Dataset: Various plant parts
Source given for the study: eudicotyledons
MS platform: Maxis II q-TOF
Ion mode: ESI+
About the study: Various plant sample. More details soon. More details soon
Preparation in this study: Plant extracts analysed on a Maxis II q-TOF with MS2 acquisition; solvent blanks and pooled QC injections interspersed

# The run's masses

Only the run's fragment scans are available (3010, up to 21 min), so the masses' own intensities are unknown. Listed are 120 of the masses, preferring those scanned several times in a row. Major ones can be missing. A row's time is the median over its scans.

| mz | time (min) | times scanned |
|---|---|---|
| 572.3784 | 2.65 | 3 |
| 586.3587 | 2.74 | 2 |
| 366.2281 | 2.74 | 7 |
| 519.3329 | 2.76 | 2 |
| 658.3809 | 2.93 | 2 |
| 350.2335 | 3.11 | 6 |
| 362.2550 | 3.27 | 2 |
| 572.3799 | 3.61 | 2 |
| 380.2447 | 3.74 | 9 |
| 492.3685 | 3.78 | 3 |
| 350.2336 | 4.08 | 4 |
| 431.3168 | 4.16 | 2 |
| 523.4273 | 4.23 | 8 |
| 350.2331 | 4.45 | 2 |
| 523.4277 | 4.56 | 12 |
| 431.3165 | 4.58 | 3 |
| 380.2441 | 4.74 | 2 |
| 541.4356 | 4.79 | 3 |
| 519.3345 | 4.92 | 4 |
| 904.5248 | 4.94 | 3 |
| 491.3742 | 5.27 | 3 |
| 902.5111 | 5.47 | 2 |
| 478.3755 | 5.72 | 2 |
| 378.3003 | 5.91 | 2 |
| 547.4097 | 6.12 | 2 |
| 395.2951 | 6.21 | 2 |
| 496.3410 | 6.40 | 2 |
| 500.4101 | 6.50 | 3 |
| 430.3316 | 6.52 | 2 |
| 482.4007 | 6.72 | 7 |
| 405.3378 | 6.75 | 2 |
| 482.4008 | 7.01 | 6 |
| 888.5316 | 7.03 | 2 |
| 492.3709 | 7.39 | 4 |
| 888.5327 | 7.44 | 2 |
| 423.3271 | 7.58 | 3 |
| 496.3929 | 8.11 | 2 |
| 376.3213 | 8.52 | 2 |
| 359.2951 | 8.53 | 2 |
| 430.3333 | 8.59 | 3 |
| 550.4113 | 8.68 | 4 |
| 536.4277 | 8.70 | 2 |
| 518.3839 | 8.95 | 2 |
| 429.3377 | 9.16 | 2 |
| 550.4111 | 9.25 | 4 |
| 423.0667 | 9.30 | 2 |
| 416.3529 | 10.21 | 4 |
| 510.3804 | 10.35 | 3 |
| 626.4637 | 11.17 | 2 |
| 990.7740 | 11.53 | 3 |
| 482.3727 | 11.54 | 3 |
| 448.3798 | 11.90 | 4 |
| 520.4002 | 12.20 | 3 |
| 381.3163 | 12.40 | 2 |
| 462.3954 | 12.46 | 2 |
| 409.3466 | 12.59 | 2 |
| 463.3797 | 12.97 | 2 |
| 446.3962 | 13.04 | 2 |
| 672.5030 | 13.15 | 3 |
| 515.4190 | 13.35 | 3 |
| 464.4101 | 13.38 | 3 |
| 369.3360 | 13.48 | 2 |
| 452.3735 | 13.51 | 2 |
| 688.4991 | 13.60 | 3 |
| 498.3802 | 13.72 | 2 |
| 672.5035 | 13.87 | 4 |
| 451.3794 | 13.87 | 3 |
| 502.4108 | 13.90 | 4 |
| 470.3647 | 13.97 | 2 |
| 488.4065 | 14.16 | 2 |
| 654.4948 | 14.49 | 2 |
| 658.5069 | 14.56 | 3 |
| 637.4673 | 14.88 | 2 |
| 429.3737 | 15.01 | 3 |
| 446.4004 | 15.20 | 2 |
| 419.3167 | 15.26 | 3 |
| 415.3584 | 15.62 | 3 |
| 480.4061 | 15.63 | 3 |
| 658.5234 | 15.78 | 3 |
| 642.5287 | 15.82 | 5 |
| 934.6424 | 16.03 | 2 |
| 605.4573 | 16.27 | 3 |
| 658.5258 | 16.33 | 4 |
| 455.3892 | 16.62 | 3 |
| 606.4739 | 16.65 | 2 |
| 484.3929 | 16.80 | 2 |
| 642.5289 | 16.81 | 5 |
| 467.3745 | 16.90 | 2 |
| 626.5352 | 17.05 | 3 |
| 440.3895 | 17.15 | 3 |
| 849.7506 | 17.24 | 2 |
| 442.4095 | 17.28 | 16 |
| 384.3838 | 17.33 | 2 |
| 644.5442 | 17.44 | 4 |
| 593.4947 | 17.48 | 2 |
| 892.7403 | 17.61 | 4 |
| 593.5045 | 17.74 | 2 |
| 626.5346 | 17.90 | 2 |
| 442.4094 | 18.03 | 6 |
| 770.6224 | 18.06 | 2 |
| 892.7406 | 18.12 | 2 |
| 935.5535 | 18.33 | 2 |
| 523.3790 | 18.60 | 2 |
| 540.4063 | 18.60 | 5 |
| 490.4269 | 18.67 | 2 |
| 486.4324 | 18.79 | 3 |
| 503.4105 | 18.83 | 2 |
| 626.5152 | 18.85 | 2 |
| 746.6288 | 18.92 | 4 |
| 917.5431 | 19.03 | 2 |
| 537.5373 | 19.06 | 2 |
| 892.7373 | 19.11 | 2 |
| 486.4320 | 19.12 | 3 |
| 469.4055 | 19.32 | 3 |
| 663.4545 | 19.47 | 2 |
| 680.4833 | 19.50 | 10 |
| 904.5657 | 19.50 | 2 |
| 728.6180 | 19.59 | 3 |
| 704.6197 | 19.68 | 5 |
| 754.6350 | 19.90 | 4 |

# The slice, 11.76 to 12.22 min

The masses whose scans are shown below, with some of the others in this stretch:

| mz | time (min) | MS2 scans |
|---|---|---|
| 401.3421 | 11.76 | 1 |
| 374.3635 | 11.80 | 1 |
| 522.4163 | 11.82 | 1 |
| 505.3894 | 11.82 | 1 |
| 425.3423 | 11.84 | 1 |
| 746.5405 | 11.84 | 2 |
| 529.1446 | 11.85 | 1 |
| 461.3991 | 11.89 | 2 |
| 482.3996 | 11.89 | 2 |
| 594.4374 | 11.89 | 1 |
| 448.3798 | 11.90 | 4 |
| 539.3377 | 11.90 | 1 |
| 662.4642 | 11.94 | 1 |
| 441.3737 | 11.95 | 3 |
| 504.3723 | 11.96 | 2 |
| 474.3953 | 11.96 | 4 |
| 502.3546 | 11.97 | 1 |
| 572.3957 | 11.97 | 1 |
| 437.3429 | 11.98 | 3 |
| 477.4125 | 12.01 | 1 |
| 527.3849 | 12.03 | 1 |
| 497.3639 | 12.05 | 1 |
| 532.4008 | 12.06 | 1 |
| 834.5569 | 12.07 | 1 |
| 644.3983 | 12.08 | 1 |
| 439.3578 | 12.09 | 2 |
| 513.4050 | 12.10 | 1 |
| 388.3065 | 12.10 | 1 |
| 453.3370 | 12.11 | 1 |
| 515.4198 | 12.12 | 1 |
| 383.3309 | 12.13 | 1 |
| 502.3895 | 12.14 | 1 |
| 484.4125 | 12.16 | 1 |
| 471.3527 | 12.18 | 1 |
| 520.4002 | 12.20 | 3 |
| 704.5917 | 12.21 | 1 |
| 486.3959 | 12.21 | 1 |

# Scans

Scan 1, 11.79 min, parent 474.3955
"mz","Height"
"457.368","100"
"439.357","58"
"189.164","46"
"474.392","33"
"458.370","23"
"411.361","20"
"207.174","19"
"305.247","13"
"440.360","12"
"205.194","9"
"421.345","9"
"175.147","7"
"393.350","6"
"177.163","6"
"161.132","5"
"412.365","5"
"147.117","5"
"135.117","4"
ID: The ion is C30H52NO3+. Estimated probability 1.00.
Peaks:
474.392: precursor
457.368: C30H49O3+ loss of NH3
439.357: C30H47O2+ loss of H2O + NH3
421.345: C30H45O+ loss of 2 H2O + NH3
411.361: C29H47O+ loss of CH5NO2
393.350: C29H45+
305.247: C20H33O2+
207.174: C14H23O+
205.194: C15H25+
189.164: C14H21+
177.163: C13H21+

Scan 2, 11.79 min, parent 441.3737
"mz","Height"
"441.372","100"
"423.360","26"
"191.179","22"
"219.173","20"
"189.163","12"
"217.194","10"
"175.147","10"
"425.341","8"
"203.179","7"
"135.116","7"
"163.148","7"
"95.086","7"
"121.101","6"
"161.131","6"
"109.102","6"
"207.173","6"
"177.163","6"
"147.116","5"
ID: The ion is C30H49O2+. Estimated probability 1.00.
Peaks:
441.372: precursor
425.341: C29H45O2+ loss of CH4
423.360: C30H47O+ loss of H2O
219.173: C15H23O+
207.173: C14H23O+
203.179: C15H23+
191.179: C14H23+
177.163: C13H21+
109.102: C8H13+
95.086: C7H11+

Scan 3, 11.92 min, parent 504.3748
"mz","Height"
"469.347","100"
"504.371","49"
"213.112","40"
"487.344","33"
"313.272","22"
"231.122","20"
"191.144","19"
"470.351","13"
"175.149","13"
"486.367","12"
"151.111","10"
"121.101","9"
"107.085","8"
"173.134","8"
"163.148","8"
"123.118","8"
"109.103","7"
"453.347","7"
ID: Not annotated.

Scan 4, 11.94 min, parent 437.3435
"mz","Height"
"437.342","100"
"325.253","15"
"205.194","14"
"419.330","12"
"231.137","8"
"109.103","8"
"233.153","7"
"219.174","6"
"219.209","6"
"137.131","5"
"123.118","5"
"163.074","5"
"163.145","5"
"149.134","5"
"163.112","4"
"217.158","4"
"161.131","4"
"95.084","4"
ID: The ion is C30H45O2+. This scan alone may not settle the call. Estimated probability 0.97.
Peaks:
437.342: precursor
419.330: C30H43O+ loss of H2O
325.253: C23H33O+
233.153: C15H21O2+
231.137: C15H19O2+
219.174: C15H23O+
217.158: C15H21O+
205.194: C15H25+
163.112: C11H15O+

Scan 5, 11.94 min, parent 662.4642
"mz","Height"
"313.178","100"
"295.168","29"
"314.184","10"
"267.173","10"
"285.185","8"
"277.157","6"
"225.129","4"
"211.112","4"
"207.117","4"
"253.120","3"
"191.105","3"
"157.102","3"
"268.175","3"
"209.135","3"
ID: Ion formula probably C38H64NO8+. Estimated probability 0.79.
Peaks:
313.178: C20H25O3+
295.168: C20H23O2+
285.185: C19H25O2+
267.173: C19H23O+

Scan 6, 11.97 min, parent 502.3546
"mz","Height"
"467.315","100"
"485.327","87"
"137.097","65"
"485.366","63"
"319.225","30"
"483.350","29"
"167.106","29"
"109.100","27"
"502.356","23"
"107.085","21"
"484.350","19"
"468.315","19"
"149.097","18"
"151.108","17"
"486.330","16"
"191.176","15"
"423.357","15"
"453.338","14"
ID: Ion formula probably C30H48NO5+.

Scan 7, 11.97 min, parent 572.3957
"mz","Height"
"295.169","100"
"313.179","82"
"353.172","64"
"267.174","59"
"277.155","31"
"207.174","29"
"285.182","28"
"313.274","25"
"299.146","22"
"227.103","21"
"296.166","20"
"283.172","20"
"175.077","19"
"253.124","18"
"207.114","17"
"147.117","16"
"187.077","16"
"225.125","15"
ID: No annotation.

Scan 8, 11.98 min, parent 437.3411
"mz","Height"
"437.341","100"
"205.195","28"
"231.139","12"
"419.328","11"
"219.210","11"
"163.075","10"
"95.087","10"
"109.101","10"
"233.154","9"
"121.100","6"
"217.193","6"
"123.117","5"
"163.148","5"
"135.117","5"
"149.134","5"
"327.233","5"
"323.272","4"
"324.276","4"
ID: The ion is C30H45O2+. Estimated probability 1.00.
Peaks:
437.341: precursor
419.328: C30H43O+ loss of H2O
327.233: C22H31O2+
323.272: C24H35+
233.154: C15H21O2+
231.139: C15H19O2+
219.210: C16H27+
205.195: C15H25+
163.075: C10H11O2+
109.101: C8H13+

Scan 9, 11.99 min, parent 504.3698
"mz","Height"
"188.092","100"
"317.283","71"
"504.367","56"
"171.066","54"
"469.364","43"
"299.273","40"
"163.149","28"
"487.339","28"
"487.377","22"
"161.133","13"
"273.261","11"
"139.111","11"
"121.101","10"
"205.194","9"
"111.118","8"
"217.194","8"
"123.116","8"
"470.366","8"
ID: Unassigned.

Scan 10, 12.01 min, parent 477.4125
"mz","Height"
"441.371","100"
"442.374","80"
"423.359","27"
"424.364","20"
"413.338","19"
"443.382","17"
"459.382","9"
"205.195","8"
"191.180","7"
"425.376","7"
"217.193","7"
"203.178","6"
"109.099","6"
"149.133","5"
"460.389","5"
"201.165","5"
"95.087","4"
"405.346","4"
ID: The ion is C30H54NO3+. The selected precursor is its M+1 isotope peak.

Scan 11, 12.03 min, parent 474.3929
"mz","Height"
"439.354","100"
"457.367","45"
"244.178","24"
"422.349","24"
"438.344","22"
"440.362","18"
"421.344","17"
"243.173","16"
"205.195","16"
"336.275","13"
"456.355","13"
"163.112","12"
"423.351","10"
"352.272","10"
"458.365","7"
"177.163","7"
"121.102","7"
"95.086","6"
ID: Ion formula probably C30H52NO3+. This scan alone may not settle the call.

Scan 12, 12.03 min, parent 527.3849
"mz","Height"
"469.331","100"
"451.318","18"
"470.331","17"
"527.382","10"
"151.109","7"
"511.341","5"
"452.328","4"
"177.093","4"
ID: The ion is C32H51N2O4+. This ion alone may not settle the call. Estimated probability 0.91.
Peaks:
527.382: precursor
469.331: C30H45O4+ loss of C2H6N2

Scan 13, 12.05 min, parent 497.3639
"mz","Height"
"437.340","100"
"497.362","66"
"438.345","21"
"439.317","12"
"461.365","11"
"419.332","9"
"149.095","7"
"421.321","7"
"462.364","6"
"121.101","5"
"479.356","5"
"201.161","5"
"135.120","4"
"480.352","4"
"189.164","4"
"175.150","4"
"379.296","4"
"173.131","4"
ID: The ion is C32H49O4+. This scan alone may not settle the call. Estimated probability 0.98.
Peaks:
497.362: precursor
437.340: C30H45O2+ loss of C2H4O2
419.332: C30H43O+ loss of C2H6O3
149.095: C10H13O+

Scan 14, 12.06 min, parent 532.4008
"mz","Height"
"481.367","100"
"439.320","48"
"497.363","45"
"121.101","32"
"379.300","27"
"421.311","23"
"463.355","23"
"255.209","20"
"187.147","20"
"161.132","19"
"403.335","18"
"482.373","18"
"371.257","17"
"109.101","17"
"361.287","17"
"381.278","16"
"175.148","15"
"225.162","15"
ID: Ion C32H54NO5+, likely [M+NH4]+ of C32H50O5; structure open. Estimated probability 0.84.
Peaks:
497.363: C32H49O4+ loss of H2O + NH3
439.320: C29H43O3+
421.311: C29H41O2+
403.335: C30H43+
371.257: C24H35O3+
187.147: C14H19+
109.101: C8H13+

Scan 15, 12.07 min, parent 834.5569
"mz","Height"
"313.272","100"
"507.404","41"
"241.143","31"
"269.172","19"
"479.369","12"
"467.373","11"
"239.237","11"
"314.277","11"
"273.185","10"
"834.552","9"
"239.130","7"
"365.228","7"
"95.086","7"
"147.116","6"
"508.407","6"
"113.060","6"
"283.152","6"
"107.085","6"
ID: By mass alone: 113.060 C6H9O2+, 107.085 C8H11+, 95.086 C7H11+.

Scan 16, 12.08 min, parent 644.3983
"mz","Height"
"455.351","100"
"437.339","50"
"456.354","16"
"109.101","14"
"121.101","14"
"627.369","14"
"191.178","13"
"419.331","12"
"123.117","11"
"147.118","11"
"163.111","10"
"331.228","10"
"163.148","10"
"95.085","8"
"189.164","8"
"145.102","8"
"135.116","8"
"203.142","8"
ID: Neutral losses: NH3 to 627.369. By mass alone: 109.101 C8H13+, 95.085 C7H11+.

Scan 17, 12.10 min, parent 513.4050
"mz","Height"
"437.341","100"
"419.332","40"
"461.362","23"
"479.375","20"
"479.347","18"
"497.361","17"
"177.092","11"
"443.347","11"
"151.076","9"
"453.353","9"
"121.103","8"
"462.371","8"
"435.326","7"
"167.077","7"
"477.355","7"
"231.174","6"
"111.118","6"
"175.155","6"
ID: Ion formula probably C32H53N2O3+. Estimated probability 0.59. Likely class: Prenol lipids.
Peaks:
479.375: C32H49NO2+•
437.341: C30H45O2+ loss of C2H8N2O
435.326: C30H43O2+
419.332: C30H43O+
231.174: C16H23O+
151.076: C9H11O2+
Chance of each structure for C32H52N2O3 [M+H]+:
CC1(C(=O)NCCN)CCC2(C)CCC3(C)C(=CC(=O)C4C5(C)CCC(O)C(C)(C)C5CCC43C)C2C1, p=0.13
not listed, p=0.87

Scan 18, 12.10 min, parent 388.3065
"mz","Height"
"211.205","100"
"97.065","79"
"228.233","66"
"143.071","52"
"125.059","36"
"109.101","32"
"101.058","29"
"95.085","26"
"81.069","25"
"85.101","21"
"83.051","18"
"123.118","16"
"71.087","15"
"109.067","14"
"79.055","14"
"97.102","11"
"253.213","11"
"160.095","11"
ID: Ion formula probably C21H42NO5+. Estimated probability 0.81.
Peaks:
228.233: C14H30NO+
211.205: C14H27O+
143.071: C7H11O3+
125.059: C7H9O2+
109.101: C8H13+
97.065: C6H9O+
95.085: C7H11+
85.101: C6H13+
81.069: C6H9+
79.055: C6H7+

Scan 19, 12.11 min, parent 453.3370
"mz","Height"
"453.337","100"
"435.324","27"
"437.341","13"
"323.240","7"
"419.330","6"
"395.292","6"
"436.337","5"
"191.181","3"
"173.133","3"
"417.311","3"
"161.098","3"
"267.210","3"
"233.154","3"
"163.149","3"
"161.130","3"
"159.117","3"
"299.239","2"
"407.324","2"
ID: The ion is C30H45O3+.

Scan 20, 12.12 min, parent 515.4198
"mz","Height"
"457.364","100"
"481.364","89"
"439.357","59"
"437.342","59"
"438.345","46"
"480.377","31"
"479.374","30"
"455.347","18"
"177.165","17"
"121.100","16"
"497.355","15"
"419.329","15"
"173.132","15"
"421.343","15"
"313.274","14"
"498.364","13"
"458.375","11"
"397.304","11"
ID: By mass alone: 173.132 C13H17+.

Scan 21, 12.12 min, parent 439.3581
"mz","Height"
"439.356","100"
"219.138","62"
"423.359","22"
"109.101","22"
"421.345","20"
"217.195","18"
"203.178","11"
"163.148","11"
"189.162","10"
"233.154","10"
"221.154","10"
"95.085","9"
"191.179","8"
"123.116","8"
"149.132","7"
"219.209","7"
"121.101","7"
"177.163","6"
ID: The ion is C30H47O2+. This scan alone may not settle the call. Estimated probability 0.97.
Peaks:
439.356: precursor
421.345: C30H45O+ loss of H2O
233.154: C15H21O2+
221.154: C14H21O2+
219.138: C14H19O2+
217.195: C16H25+
203.178: C15H23+
191.179: C14H23+
109.101: C8H13+
95.085: C7H11+

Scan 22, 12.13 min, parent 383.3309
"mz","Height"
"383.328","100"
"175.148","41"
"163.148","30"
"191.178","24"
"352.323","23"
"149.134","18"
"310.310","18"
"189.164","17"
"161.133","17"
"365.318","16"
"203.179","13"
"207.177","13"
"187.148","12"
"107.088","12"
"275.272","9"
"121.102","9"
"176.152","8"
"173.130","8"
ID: No confident match or formula.

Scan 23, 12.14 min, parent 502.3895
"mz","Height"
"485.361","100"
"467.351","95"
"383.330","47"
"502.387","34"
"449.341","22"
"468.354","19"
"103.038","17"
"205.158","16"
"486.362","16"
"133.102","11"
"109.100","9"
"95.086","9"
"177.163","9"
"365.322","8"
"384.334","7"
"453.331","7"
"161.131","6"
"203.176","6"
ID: The ion is C31H52NO4+. Estimated probability 0.99.
Peaks:
502.387: precursor
485.361: C31H49O4+ loss of NH3
467.351: C31H47O3+ loss of H2O + NH3
449.341: C31H45O2+ loss of 2 H2O + NH3
383.330: C27H43O+
365.322: C27H41+
205.158: C14H21O+
177.163: C13H21+
103.038: C4H7O3+
95.086: C7H11+

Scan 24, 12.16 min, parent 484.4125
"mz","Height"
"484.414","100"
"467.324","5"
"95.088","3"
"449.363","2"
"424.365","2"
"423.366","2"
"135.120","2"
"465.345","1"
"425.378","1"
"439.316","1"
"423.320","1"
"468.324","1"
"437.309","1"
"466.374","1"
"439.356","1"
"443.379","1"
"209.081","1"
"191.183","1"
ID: Neutral losses: C2H7N to 439.356.

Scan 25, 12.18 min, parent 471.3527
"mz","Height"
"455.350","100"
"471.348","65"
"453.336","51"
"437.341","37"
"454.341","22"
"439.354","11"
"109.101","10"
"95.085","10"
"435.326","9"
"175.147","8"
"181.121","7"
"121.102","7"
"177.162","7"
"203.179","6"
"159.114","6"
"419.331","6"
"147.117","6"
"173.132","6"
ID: By mass alone: 173.132 C13H17+, 109.101 C8H13+, 95.085 C7H11+.

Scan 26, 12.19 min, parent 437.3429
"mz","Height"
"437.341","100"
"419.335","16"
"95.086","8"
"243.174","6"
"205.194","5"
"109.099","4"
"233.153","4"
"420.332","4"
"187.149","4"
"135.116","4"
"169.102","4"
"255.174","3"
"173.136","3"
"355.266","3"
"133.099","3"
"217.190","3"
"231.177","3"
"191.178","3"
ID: Ion formula probably C30H45O2+.

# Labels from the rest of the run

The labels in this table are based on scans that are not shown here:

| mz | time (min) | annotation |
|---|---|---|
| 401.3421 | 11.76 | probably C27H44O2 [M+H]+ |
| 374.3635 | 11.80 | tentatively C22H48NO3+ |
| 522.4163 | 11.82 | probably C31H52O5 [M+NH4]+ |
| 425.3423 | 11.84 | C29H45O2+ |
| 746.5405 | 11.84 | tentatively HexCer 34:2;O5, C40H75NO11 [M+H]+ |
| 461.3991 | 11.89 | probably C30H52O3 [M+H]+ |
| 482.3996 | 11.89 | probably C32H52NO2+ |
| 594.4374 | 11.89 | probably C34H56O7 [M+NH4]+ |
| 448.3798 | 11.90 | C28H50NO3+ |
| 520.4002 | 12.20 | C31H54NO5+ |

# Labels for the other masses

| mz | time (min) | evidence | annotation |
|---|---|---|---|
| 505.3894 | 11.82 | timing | probably [M+H]+ of the molecule that gives 522.4163 (C31H52O5) |
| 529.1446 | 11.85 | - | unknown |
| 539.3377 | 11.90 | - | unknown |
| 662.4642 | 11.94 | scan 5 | tentatively C38H64NO8+ |
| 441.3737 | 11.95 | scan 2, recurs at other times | C30H49O2+ (perhaps background, or a peak's tail) |
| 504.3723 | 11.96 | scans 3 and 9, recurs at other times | unknown (perhaps background, or a peak's tail) |
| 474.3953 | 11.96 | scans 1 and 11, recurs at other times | C30H52NO3+ (perhaps background, or a peak's tail) |
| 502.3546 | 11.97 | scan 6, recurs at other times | tentatively C30H48NO5+ (perhaps background, or a peak's tail) |
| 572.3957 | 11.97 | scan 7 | unknown |
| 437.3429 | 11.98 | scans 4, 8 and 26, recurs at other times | probably C30H45O2+ (perhaps background, or a peak's tail) |
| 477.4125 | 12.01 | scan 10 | perhaps an isotope peak of C30H54NO3+ |
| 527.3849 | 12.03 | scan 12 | probably C32H51N2O4+ |
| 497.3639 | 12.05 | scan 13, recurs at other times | probably C32H49O4+ (perhaps background, or a peak's tail) |
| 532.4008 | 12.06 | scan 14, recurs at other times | probably C32H50O5 [M+NH4]+ (perhaps background, or a peak's tail) |
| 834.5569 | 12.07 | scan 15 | unknown |
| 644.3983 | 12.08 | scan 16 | unknown |
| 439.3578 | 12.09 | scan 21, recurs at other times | probably C30H47O2+ (perhaps background, or a peak's tail) |
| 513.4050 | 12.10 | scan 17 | tentatively C32H53N2O3+ |
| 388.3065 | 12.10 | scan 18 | tentatively C21H42NO5+ |
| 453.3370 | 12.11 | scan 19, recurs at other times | probably C30H45O3+ (perhaps background, or a peak's tail) |
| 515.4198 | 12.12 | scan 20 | unknown |
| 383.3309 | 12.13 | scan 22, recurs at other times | unknown (perhaps background, or a peak's tail) |
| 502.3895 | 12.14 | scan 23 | C31H52NO4+ |
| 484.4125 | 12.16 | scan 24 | unknown |
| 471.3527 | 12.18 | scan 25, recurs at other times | unknown (perhaps background, or a peak's tail) |
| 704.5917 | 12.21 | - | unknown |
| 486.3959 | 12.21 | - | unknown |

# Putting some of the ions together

- At 11.82 min, 2 masses probably come from one molecule, C31H52O5: 522.4163 [M+NH4]+ and 505.3894 [M+H]+.